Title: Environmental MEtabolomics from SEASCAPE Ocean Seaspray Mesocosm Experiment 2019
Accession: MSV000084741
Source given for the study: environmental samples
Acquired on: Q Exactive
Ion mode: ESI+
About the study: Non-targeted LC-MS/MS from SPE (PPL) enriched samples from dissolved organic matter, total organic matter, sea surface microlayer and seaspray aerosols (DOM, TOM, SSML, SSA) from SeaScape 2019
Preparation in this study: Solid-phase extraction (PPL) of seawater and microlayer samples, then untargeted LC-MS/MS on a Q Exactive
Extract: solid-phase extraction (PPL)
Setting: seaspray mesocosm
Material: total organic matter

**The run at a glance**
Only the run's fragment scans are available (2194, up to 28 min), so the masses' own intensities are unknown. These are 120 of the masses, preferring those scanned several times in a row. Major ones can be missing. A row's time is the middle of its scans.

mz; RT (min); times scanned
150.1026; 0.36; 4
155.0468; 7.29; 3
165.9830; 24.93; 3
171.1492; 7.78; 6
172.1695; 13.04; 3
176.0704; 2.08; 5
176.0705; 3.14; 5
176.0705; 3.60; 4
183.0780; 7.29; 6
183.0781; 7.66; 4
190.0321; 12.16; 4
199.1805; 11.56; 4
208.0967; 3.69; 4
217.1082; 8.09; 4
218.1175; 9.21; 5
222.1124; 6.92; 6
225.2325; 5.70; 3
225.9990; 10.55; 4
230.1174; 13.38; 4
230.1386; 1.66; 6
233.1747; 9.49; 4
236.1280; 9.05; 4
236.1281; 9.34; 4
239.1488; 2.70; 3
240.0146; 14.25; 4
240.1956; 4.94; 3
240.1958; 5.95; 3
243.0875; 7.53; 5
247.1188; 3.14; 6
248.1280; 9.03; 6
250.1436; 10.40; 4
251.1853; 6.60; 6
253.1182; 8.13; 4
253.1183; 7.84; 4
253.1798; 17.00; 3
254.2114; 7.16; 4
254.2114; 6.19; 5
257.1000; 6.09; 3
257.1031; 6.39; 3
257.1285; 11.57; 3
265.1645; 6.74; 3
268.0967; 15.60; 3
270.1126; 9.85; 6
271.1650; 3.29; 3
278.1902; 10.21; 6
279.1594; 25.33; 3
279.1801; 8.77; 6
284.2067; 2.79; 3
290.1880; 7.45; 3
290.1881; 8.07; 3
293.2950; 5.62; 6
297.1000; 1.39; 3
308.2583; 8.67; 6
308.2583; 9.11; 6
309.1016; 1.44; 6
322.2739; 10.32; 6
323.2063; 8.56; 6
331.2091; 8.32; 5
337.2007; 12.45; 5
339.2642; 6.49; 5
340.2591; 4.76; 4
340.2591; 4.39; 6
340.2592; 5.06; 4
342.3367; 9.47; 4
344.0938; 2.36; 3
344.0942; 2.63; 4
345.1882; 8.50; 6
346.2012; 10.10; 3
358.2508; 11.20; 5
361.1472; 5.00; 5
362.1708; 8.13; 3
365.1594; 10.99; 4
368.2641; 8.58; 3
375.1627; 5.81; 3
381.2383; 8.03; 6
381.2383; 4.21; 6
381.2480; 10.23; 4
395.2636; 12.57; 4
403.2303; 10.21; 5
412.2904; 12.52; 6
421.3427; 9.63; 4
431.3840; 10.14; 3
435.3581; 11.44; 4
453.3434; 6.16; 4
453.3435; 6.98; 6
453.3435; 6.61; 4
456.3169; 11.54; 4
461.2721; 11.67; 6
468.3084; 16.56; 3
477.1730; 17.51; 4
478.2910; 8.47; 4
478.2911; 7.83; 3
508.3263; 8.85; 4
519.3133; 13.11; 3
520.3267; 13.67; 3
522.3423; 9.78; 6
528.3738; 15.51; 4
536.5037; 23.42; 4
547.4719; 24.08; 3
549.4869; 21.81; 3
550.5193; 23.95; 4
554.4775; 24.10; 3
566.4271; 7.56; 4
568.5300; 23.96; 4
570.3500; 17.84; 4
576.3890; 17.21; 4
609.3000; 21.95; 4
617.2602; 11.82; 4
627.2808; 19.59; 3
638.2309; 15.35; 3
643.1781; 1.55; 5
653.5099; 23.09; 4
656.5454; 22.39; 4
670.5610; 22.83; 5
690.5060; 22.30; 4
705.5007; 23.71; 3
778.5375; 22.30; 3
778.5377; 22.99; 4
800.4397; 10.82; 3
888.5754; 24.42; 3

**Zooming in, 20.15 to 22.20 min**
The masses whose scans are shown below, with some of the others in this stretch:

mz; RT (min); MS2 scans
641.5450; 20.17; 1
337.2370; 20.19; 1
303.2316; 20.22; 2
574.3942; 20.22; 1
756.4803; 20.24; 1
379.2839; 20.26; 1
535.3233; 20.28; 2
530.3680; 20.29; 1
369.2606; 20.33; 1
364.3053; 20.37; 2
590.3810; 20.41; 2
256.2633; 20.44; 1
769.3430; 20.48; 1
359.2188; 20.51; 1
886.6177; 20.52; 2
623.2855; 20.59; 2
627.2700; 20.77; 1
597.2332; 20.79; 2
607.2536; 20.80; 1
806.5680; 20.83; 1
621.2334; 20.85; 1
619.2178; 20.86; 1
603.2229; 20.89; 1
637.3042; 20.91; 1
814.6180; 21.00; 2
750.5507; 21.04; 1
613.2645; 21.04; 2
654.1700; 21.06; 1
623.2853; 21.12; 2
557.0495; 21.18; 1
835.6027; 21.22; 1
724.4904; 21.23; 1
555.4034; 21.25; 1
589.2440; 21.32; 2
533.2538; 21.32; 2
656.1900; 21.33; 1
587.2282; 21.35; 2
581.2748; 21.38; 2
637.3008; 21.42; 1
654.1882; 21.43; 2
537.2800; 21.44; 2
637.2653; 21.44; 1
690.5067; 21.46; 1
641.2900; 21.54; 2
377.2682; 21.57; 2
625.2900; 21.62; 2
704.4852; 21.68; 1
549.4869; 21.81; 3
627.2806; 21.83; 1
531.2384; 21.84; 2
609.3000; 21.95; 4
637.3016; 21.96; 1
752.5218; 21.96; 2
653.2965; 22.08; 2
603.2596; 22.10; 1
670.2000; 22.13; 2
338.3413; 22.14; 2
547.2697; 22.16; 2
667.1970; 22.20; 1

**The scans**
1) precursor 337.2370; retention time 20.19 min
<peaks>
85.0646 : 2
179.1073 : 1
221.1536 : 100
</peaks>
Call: Likely formula C20H32O4 ([M+H]+, ion C20H33O4+).
Assigned peaks:
  m/z 221.1536 C14H21O2+

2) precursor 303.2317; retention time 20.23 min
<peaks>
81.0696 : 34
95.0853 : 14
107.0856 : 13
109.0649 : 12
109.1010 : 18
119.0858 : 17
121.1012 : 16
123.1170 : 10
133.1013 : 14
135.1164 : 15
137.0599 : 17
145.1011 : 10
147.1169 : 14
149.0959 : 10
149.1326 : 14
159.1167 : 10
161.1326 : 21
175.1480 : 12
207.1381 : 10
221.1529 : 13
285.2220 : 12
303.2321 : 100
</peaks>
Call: Composition C20H31O2+; not identified further.
Assigned peaks:
  m/z 81.0696 C6H9+
  m/z 95.0853 C7H11+
  m/z 107.0856 C8H11+
  m/z 109.0649 C7H9O+
  m/z 109.1010 C8H13+
  m/z 119.0858 C9H11+
  m/z 121.1012 C9H13+
  m/z 123.1170 C9H15+
  m/z 133.1013 C10H13+
  m/z 135.1164 C10H15+
  m/z 137.0599 C8H9O2+
  m/z 145.1011 C11H13+
  m/z 147.1169 C11H15+
  m/z 149.0959 C10H13O+
  m/z 149.1326 C11H17+
  m/z 159.1167 C12H15+
  m/z 161.1326 C12H17+
  m/z 175.1480 C13H19+
  m/z 207.1381 C13H19O2+ loss of C7H12
  m/z 221.1529 C14H21O2+ loss of C6H10
  m/z 285.2220 C20H29O+ loss of H2O
  m/z 303.2321 C20H31O2+ precursor

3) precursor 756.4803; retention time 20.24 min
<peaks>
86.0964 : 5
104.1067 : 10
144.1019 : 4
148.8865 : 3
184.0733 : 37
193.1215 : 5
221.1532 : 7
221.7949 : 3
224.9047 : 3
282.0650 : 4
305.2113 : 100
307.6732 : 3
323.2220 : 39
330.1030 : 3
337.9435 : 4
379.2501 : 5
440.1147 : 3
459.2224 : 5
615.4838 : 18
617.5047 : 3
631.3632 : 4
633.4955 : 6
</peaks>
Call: Formula candidates: C40H71NO10P+ 0.74. The first would be C40H70NO10P as [M+H]+. Under C40H71NO10P+: peaks explained: 323.2220 C19H31O4+, 305.2113 C19H29O3+, 221.1532 C14H21O2+, 193.1215 C12H17O2+, 184.0733 C5H15NO4P+, 144.1019 C7H14NO2+, 104.1067 C5H14NO+, 86.0964 C5H12N+. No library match.

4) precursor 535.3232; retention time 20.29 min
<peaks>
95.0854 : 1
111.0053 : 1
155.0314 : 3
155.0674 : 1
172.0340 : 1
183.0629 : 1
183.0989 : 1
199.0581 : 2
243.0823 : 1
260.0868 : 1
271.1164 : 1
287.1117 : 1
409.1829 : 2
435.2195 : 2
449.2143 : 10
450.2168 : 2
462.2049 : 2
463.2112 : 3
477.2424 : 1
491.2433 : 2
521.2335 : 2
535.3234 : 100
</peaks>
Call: Likely formula C28H48O8 ([M+Na]+, ion C28H48NaO8+).
Assigned peaks:
  m/z 95.0854 C7H11+
  m/z 111.0053 C3H4NaO3+
  m/z 155.0314 C5H8NaO4+
  m/z 155.0674 C6H12NaO3+
  m/z 183.0629 C7H12NaO4+
  m/z 183.0989 C8H16NaO3+
  m/z 199.0581 C7H12NaO5+
  m/z 287.1117 C13H19O7+
  m/z 409.1829 C19H30NaO8+
  m/z 449.2143 C22H34NaO8+ loss of C6H14
  m/z 535.3234 C28H48NaO8+ precursor

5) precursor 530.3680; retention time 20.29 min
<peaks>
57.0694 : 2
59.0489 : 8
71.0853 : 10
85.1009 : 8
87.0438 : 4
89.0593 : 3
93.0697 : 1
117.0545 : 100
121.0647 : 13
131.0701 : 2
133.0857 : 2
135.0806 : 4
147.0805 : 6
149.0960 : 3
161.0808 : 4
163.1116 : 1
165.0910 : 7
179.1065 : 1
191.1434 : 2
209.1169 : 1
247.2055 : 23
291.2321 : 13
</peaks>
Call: Appears at about the same time as scan 4, and together they fit one molecule, C28H48O8, as [M+Na]+ there and [M+NH4]+ here. [M+NH4]+ of C28H48O8; a weak lead is CCCCCCCCCc1ccc(OCCOCCOCCOCCOCCOCC(=O)OC)cc1 or something close to it.
Assigned peaks:
  m/z 59.0489 C3H7O+
  m/z 71.0853 C5H11+
  m/z 85.1009 C6H13+
  m/z 87.0438 C4H7O2+
  m/z 117.0545 C5H9O3+
  m/z 121.0647 C8H9O+
  m/z 147.0805 C10H11O+
  m/z 161.0808 C7H13O4+
  m/z 165.0910 C10H13O2+
  m/z 247.2055 C17H27O+
  m/z 291.2321 C19H31O2+
Chance of each structure for C28H48O8 [M+NH4]+:
  CCCCCCCCCc1ccc(OCCOCCOCCOCCOCCOCC(=O)OC)cc1 (27%)
  CCCCCCC(C)(C)c1ccc(OCCOCCOCCOCCOCCOCC(=O)OC)cc1 (in silico) (9%)
  something else (64%)

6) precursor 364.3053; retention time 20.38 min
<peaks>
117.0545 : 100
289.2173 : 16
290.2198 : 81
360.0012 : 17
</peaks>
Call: Ion formula probably C19H42NO5+. A better scan would help confirm this.

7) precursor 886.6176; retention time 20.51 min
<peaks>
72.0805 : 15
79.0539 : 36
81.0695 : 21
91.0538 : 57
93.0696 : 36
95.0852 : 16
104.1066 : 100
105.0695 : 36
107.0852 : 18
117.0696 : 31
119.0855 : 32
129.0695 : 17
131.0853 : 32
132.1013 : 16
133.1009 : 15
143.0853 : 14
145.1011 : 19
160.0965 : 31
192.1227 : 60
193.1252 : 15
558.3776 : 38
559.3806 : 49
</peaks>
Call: Ion formula probably C55H84NO8+.
Assigned peaks:
  m/z 72.0805 C4H10N+
  m/z 79.0539 C6H7+
  m/z 81.0695 C6H9+
  m/z 91.0538 C7H7+
  m/z 93.0696 C7H9+
  m/z 95.0852 C7H11+
  m/z 104.1066 C5H14NO+
  m/z 105.0695 C8H9+
  m/z 107.0852 C8H11+
  m/z 117.0696 C9H9+
  m/z 119.0855 C9H11+
  m/z 129.0695 C10H9+
  m/z 131.0853 C10H11+
  m/z 132.1013 C6H14NO2+
  m/z 133.1009 C10H13+
  m/z 143.0853 C11H11+
  m/z 145.1011 C11H13+
  m/z 160.0965 C7H14NO3+
  m/z 192.1227 C8H18NO4+
  m/z 558.3776 C33H52NO6+

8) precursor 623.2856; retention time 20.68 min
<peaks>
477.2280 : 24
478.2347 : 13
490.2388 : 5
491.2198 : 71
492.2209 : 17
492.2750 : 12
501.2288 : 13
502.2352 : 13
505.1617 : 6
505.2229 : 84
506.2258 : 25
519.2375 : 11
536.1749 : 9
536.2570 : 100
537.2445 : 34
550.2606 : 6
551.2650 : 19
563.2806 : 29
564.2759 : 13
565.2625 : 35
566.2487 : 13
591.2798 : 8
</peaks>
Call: Ion formula probably C36H39N4O6+. A better scan would help confirm this.

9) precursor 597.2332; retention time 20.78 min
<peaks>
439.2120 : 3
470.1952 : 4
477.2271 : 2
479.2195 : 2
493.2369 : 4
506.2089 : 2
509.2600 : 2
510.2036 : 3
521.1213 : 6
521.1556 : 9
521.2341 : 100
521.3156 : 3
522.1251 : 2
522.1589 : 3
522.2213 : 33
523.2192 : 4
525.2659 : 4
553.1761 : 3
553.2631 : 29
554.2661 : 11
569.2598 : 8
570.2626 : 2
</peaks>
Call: Ion formula probably C33H33N4O7+. A better scan would help confirm this.

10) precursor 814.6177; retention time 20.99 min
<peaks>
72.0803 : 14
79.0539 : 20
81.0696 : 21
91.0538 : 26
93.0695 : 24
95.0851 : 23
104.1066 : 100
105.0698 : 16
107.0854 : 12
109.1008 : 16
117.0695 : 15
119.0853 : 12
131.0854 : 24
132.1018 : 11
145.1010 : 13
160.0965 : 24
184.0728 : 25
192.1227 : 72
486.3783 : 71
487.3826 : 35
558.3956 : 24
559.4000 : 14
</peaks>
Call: Fragments with one fitting formula: 160.0965 C7H14NO3+, 145.1010 C11H13+, 132.1018 C6H14NO2+, 131.0854 C10H11+, 119.0853 C9H11+, 117.0695 C9H9+, 109.1008 C8H13+, 107.0854 C8H11+, 105.0698 C8H9+, 104.1066 C5H14NO+, 95.0851 C7H11+, 93.0695 C7H9+, 91.0538 C7H7+, 81.0696 C6H9+, 79.0539 C6H7+, 72.0803 C4H10N+. Often a marker: 104.1066 (choline), 91.0538 (benzyl or tropylium); isomers are possible. Formula: undetermined. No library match.

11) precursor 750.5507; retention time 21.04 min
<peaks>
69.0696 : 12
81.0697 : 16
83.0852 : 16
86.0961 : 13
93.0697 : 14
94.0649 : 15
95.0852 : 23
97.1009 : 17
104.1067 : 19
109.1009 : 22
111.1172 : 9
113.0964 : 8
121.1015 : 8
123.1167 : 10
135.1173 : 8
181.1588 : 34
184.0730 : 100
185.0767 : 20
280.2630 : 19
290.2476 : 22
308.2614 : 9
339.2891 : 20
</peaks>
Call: Fragments with one fitting formula: 135.1173 C10H15+, 123.1167 C9H15+, 121.1015 C9H13+, 113.0964 C7H13O+, 111.1172 C8H15+, 109.1009 C8H13+, 104.1067 C5H14NO+, 97.1009 C7H13+, 95.0852 C7H11+, 94.0649 C6H8N+, 93.0697 C7H9+, 86.0961 C5H12N+, 83.0852 C6H11+, 81.0697 C6H9+, 69.0696 C5H9+. Often a marker: 104.1067 (choline); isomers are possible. Formula: undetermined. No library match.

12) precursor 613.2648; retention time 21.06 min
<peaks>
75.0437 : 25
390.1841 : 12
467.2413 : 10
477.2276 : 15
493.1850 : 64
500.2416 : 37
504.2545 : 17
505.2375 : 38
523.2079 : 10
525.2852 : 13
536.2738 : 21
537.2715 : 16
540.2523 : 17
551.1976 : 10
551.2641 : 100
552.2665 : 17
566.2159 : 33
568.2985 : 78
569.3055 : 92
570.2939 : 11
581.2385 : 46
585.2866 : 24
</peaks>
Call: Likely formula C34H36N4O7 ([M+H]+, ion C34H37N4O7+). A better scan would help confirm this.
Assigned peaks:
  m/z 75.0437 C3H7O2+
  m/z 493.1850 C26H27N3O7+•
  m/z 525.2852 C32H37N4O3+ loss of C2O4
  m/z 551.2641 C33H35N4O4+ loss of CH2O3
  m/z 581.2385 C33H33N4O6+ loss of CH4O

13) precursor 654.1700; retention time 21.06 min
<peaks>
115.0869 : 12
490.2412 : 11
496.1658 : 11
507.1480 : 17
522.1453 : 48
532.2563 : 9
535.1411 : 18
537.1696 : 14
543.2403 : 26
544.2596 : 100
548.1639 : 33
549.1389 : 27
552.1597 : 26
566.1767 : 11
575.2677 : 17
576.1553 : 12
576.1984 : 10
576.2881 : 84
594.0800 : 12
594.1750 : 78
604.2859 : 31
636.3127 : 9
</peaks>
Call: Fragments with one fitting formula: 115.0869 C5H11N2O+. Formula: undetermined. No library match.

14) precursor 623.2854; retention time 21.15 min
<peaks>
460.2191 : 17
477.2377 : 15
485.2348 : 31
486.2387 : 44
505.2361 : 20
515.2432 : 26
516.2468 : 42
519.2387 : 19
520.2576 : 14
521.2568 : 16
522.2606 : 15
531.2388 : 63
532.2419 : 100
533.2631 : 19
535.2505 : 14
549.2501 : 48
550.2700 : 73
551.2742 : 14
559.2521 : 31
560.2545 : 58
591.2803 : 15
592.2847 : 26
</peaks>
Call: Likely formula C36H38N4O6 ([M+H]+, ion C36H39N4O6+). A better scan would help confirm this.
Assigned peaks:
  m/z 477.2377 C28H33N2O5+
  m/z 486.2387 C29H32N3O4+
  m/z 519.2387 C32H31N4O3+
  m/z 520.2576 C30H36N2O6+•
  m/z 521.2568 C34H35NO4+•
  m/z 531.2388 C33H31N4O3+ loss of C3H8O3
  m/z 549.2501 C33H33N4O4+ loss of C3H6O2
  m/z 550.2700 C34H36N3O4+ loss of C2H3NO2
  m/z 560.2545 C35H34N3O4+ loss of CH5NO2

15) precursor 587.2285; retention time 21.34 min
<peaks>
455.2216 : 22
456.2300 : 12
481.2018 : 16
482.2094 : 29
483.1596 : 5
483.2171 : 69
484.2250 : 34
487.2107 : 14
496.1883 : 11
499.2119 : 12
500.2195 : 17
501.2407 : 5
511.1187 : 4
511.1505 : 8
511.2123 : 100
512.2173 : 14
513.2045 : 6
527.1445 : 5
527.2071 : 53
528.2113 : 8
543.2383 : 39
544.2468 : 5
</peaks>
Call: Ion formula probably C35H31N4O5+. A better scan would help confirm this.
Assigned peaks:
  m/z 456.2300 C31H28N4+•
  m/z 484.2250 C32H28N4O+•
  m/z 496.1883 C32H24N4O2+•
  m/z 499.2119 C32H27N4O2+ loss of C3H4O3
  m/z 500.2195 C32H28N4O2+•
  m/z 511.2123 C33H27N4O2+ loss of C2H4O3
  m/z 527.2071 C33H27N4O3+ loss of C2H4O2
  m/z 543.2383 C34H31N4O3+ loss of CO2
Chance of each structure for C35H30N4O5 [M+H]+:
  C=CC1=C(C)c2cc3[nH]c(c(C=CC(=O)O)c3C)c3c4nc(cc5[nH]c(cc1n2)c(C)c5C=C)C(C)=C4C(=O)C3C(=O)OC (27%)
  something else (73%)

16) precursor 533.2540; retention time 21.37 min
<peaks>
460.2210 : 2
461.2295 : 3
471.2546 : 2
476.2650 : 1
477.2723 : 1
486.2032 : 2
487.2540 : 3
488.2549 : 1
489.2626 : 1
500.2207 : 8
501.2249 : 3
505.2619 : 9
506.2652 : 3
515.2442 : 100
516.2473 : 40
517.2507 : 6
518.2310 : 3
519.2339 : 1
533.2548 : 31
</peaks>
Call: Ion formula probably C33H33N4O3+.
Assigned peaks:
  m/z 515.2442 C33H31N4O2+ loss of H2O
  m/z 533.2548 C33H33N4O3+ precursor

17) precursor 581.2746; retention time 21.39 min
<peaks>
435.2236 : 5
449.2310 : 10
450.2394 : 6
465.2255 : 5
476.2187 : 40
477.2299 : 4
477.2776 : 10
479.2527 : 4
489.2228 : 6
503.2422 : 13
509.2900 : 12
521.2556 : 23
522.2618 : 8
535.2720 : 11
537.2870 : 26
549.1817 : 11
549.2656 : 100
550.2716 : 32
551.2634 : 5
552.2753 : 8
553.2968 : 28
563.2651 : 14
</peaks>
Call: Ion formula probably C34H37N4O5+. A better scan would help confirm this.

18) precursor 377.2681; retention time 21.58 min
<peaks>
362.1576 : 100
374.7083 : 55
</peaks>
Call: Ion formula probably C23H37O4+. A better scan would help confirm this.

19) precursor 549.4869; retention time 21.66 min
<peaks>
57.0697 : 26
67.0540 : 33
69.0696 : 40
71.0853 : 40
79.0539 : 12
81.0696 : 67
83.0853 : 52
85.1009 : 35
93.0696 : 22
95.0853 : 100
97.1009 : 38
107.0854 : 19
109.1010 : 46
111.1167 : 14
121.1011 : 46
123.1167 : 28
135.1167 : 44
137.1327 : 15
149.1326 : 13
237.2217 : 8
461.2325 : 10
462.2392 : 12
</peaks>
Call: Likely formula C35H66O5 ([M+H-H2O]+, ion C35H65O4+). Class: Glycerolipids.
Assigned peaks:
  m/z 57.0697 C4H9+
  m/z 67.0540 C5H7+
  m/z 69.0696 C5H9+
  m/z 71.0853 C5H11+
  m/z 79.0539 C6H7+
  m/z 81.0696 C6H9+
  m/z 83.0853 C6H11+
  m/z 85.1009 C6H13+
  m/z 93.0696 C7H9+
  m/z 95.0853 C7H11+
  m/z 97.1009 C7H13+
  m/z 107.0854 C8H11+
  m/z 109.1010 C8H13+
  m/z 111.1167 C8H15+
  m/z 121.1011 C9H13+
  m/z 123.1167 C9H15+
  m/z 135.1167 C10H15+
  m/z 137.1327 C10H17+
  m/z 149.1326 C11H17+
  m/z 237.2217 C16H29O+

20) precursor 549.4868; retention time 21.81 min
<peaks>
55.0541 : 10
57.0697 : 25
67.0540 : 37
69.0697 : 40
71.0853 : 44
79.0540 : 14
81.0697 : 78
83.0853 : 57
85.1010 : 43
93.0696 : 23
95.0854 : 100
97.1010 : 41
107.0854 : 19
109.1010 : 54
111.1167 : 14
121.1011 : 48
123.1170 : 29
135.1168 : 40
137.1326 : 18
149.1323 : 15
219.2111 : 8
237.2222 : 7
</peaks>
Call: Likely formula C35H66O5 ([M+H-H2O]+, ion C35H65O4+). Class: Glycerolipids.
Assigned peaks:
  m/z 55.0541 C4H7+
  m/z 57.0697 C4H9+
  m/z 67.0540 C5H7+
  m/z 69.0697 C5H9+
  m/z 71.0853 C5H11+
  m/z 79.0540 C6H7+
  m/z 81.0697 C6H9+
  m/z 83.0853 C6H11+
  m/z 85.1010 C6H13+
  m/z 93.0696 C7H9+
  m/z 95.0854 C7H11+
  m/z 97.1010 C7H13+
  m/z 107.0854 C8H11+
  m/z 109.1010 C8H13+
  m/z 111.1167 C8H15+
  m/z 121.1011 C9H13+
  m/z 123.1170 C9H15+
  m/z 135.1168 C10H15+
  m/z 137.1326 C10H17+
  m/z 149.1323 C11H17+
  m/z 219.2111 C16H27+
  m/z 237.2222 C16H29O+

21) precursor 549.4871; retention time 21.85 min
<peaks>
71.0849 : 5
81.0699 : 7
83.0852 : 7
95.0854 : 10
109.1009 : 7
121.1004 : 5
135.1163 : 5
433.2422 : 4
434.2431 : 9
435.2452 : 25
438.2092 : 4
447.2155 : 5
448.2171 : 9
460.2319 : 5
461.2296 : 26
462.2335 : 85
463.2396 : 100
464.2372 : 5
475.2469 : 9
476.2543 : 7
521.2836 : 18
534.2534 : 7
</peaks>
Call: Composition C35H65O4+; not identified further. A better scan would help confirm this.

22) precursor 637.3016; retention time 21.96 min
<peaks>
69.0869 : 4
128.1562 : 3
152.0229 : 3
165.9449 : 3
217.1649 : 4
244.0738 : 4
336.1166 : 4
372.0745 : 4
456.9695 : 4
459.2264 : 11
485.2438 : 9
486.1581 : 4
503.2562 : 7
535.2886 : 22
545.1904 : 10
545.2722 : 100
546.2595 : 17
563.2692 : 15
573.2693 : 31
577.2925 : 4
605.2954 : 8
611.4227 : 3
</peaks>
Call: Composition C37H41N4O6+; not identified further. A better scan would help confirm this.

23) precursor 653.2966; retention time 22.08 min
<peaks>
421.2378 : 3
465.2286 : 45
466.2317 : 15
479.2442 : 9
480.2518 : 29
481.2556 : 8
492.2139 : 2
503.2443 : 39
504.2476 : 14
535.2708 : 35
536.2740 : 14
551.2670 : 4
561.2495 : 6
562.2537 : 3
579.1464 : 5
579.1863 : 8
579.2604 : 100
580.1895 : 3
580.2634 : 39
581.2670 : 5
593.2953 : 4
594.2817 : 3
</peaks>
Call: Likely formula C37H40N4O7 ([M+H]+, ion C37H41N4O7+).
Assigned peaks:
  m/z 465.2286 C29H29N4O2+
  m/z 503.2443 C32H31N4O2+
  m/z 535.2708 C33H35N4O3+
  m/z 561.2495 C34H33N4O4+ loss of C3H8O3
  m/z 579.2604 C34H35N4O5+ loss of C3H6O2
Chance of each structure for C37H40N4O7 [M+H]+:
  C=Cc1c2[nH]c(c1C)C=C1N=C(C(=C(O)C(=O)OC)C3=NC(=CC4=NC(=C2)C(C)=C4CC)C(C)=C3C(=O)OC)C(CCC(=O)OC)C1C (12%)
  something else (88%)

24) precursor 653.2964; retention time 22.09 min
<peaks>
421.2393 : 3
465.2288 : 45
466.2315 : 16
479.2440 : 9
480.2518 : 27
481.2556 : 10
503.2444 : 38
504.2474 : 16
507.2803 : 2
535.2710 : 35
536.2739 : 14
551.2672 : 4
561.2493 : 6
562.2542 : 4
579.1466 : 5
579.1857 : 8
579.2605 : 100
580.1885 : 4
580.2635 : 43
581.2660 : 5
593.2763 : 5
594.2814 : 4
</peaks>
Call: Likely formula C37H40N4O7 ([M+H]+, ion C37H41N4O7+).
Assigned peaks:
  m/z 465.2288 C29H29N4O2+
  m/z 503.2444 C32H31N4O2+
  m/z 535.2710 C33H35N4O3+
  m/z 561.2493 C34H33N4O4+ loss of C3H8O3
  m/z 579.2605 C34H35N4O5+ loss of C3H6O2
  m/z 593.2763 C35H37N4O5+ loss of C2H4O2
Chance of each structure for C37H40N4O7 [M+H]+:
  C=Cc1c2[nH]c(c1C)C=C1N=C(C(=C(O)C(=O)OC)C3=NC(=CC4=NC(=C2)C(C)=C4CC)C(C)=C3C(=O)OC)C(CCC(=O)OC)C1C (12%)
  something else (88%)

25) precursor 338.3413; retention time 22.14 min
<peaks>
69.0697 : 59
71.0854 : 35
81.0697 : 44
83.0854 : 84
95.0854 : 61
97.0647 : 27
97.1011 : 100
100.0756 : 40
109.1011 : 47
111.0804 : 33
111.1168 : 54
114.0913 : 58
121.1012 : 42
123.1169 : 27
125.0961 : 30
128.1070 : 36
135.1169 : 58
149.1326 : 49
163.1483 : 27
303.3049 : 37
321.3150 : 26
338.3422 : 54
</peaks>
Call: Likely formula C22H43NO ([M+H]+, ion C22H44NO+). Class: Fatty Acyls.
Assigned peaks:
  m/z 69.0697 C5H9+
  m/z 71.0854 C5H11+
  m/z 81.0697 C6H9+
  m/z 83.0854 C6H11+
  m/z 95.0854 C7H11+
  m/z 97.0647 C6H9O+
  m/z 97.1011 C7H13+
  m/z 100.0756 C5H10NO+
  m/z 109.1011 C8H13+
  m/z 111.0804 C7H11O+
  m/z 111.1168 C8H15+
  m/z 114.0913 C6H12NO+
  m/z 121.1012 C9H13+
  m/z 123.1169 C9H15+
  m/z 125.0961 C8H13O+
  m/z 128.1070 C7H14NO+
  m/z 135.1169 C10H15+
  m/z 149.1326 C11H17+
  m/z 163.1483 C12H19+
  m/z 303.3049 C22H39+ loss of H2O + NH3
  m/z 321.3150 C22H41O+ loss of NH3
  m/z 338.3422 C22H44NO+ precursor

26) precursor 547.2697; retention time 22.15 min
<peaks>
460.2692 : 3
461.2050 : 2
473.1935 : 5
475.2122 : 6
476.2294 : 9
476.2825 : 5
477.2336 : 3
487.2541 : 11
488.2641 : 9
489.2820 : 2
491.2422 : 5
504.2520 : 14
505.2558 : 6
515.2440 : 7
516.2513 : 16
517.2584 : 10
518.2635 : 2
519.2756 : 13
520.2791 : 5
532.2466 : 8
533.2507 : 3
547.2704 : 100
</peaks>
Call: Ion formula probably C34H35N4O3+.

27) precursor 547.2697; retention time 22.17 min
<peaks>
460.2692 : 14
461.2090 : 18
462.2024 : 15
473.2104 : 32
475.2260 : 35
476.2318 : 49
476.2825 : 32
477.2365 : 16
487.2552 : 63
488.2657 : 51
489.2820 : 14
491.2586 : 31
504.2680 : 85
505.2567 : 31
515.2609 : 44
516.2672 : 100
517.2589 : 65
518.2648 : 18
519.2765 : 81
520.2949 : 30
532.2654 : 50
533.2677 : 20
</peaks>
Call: Neutral losses: CH2O to 517.2589. Formula: undetermined. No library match.

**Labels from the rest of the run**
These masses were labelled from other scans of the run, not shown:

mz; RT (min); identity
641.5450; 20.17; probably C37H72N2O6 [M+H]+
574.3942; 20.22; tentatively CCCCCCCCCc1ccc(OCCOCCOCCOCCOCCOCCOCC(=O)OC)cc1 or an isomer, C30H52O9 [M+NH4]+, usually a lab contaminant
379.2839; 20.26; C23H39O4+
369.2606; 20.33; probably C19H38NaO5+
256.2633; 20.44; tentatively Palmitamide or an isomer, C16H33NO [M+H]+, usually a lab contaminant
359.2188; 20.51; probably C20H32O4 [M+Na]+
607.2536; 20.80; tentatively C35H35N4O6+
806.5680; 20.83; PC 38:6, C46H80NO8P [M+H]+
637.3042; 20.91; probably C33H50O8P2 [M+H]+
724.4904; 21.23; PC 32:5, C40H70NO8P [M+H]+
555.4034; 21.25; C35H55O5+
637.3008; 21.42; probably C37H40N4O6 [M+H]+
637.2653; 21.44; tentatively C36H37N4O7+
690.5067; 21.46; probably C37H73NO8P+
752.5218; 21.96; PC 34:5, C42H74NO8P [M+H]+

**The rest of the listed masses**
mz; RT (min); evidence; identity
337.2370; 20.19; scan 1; probably C20H32O4 [M+H]+
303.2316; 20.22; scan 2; C20H31O2+
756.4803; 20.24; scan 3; unknown
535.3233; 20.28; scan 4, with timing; probably [M+Na]+ of the molecule that gives 530.3680 (tentatively CCCCCCCCCc1ccc(OCCOCCOCCOCCOCCOCC(=O)OC)cc1 or an isomer), usually a lab contaminant
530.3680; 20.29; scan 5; tentatively CCCCCCCCCc1ccc(OCCOCCOCCOCCOCCOCC(=O)OC)cc1 or an isomer, C28H48O8 [M+NH4]+, usually a lab contaminant
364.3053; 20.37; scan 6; tentatively C19H42NO5+
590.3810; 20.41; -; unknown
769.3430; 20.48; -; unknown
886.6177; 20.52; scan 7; tentatively C55H84NO8+
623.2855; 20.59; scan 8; tentatively C36H39N4O6+
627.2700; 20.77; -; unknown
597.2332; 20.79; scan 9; tentatively C33H33N4O7+
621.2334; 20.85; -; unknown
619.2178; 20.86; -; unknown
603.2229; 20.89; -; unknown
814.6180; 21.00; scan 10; unknown
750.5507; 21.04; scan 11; unknown
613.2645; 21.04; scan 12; probably C34H36N4O7 [M+H]+
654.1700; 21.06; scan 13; unknown
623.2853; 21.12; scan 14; probably C36H38N4O6 [M+H]+
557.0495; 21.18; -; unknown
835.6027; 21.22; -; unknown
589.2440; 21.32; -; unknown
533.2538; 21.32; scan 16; tentatively C33H33N4O3+
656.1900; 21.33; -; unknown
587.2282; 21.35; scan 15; tentatively C35H31N4O5+
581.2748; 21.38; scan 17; tentatively C34H37N4O5+
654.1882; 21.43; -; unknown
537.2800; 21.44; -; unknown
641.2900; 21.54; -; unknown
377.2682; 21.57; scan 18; tentatively C23H37O4+
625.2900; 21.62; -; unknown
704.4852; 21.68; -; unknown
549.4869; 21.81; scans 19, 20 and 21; probably C35H66O5 [M+H-H2O]+
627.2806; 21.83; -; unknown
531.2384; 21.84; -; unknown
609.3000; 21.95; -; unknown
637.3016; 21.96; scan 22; probably C37H41N4O6+
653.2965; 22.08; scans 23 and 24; probably C37H40N4O7 [M+H]+
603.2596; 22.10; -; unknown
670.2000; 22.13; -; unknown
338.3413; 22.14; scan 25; probably C22H43NO [M+H]+
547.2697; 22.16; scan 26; tentatively C34H35N4O3+
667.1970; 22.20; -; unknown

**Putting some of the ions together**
- At 20.29 min, 2 masses probably come from one molecule, tentatively CCCCCCCCCc1ccc(OCCOCCOCCOCCOCCOCC(=O)OC)cc1 or an isomer (C28H48O8), usually a lab contaminant: 530.3680 [M+NH4]+ and 535.3233 [M+Na]+.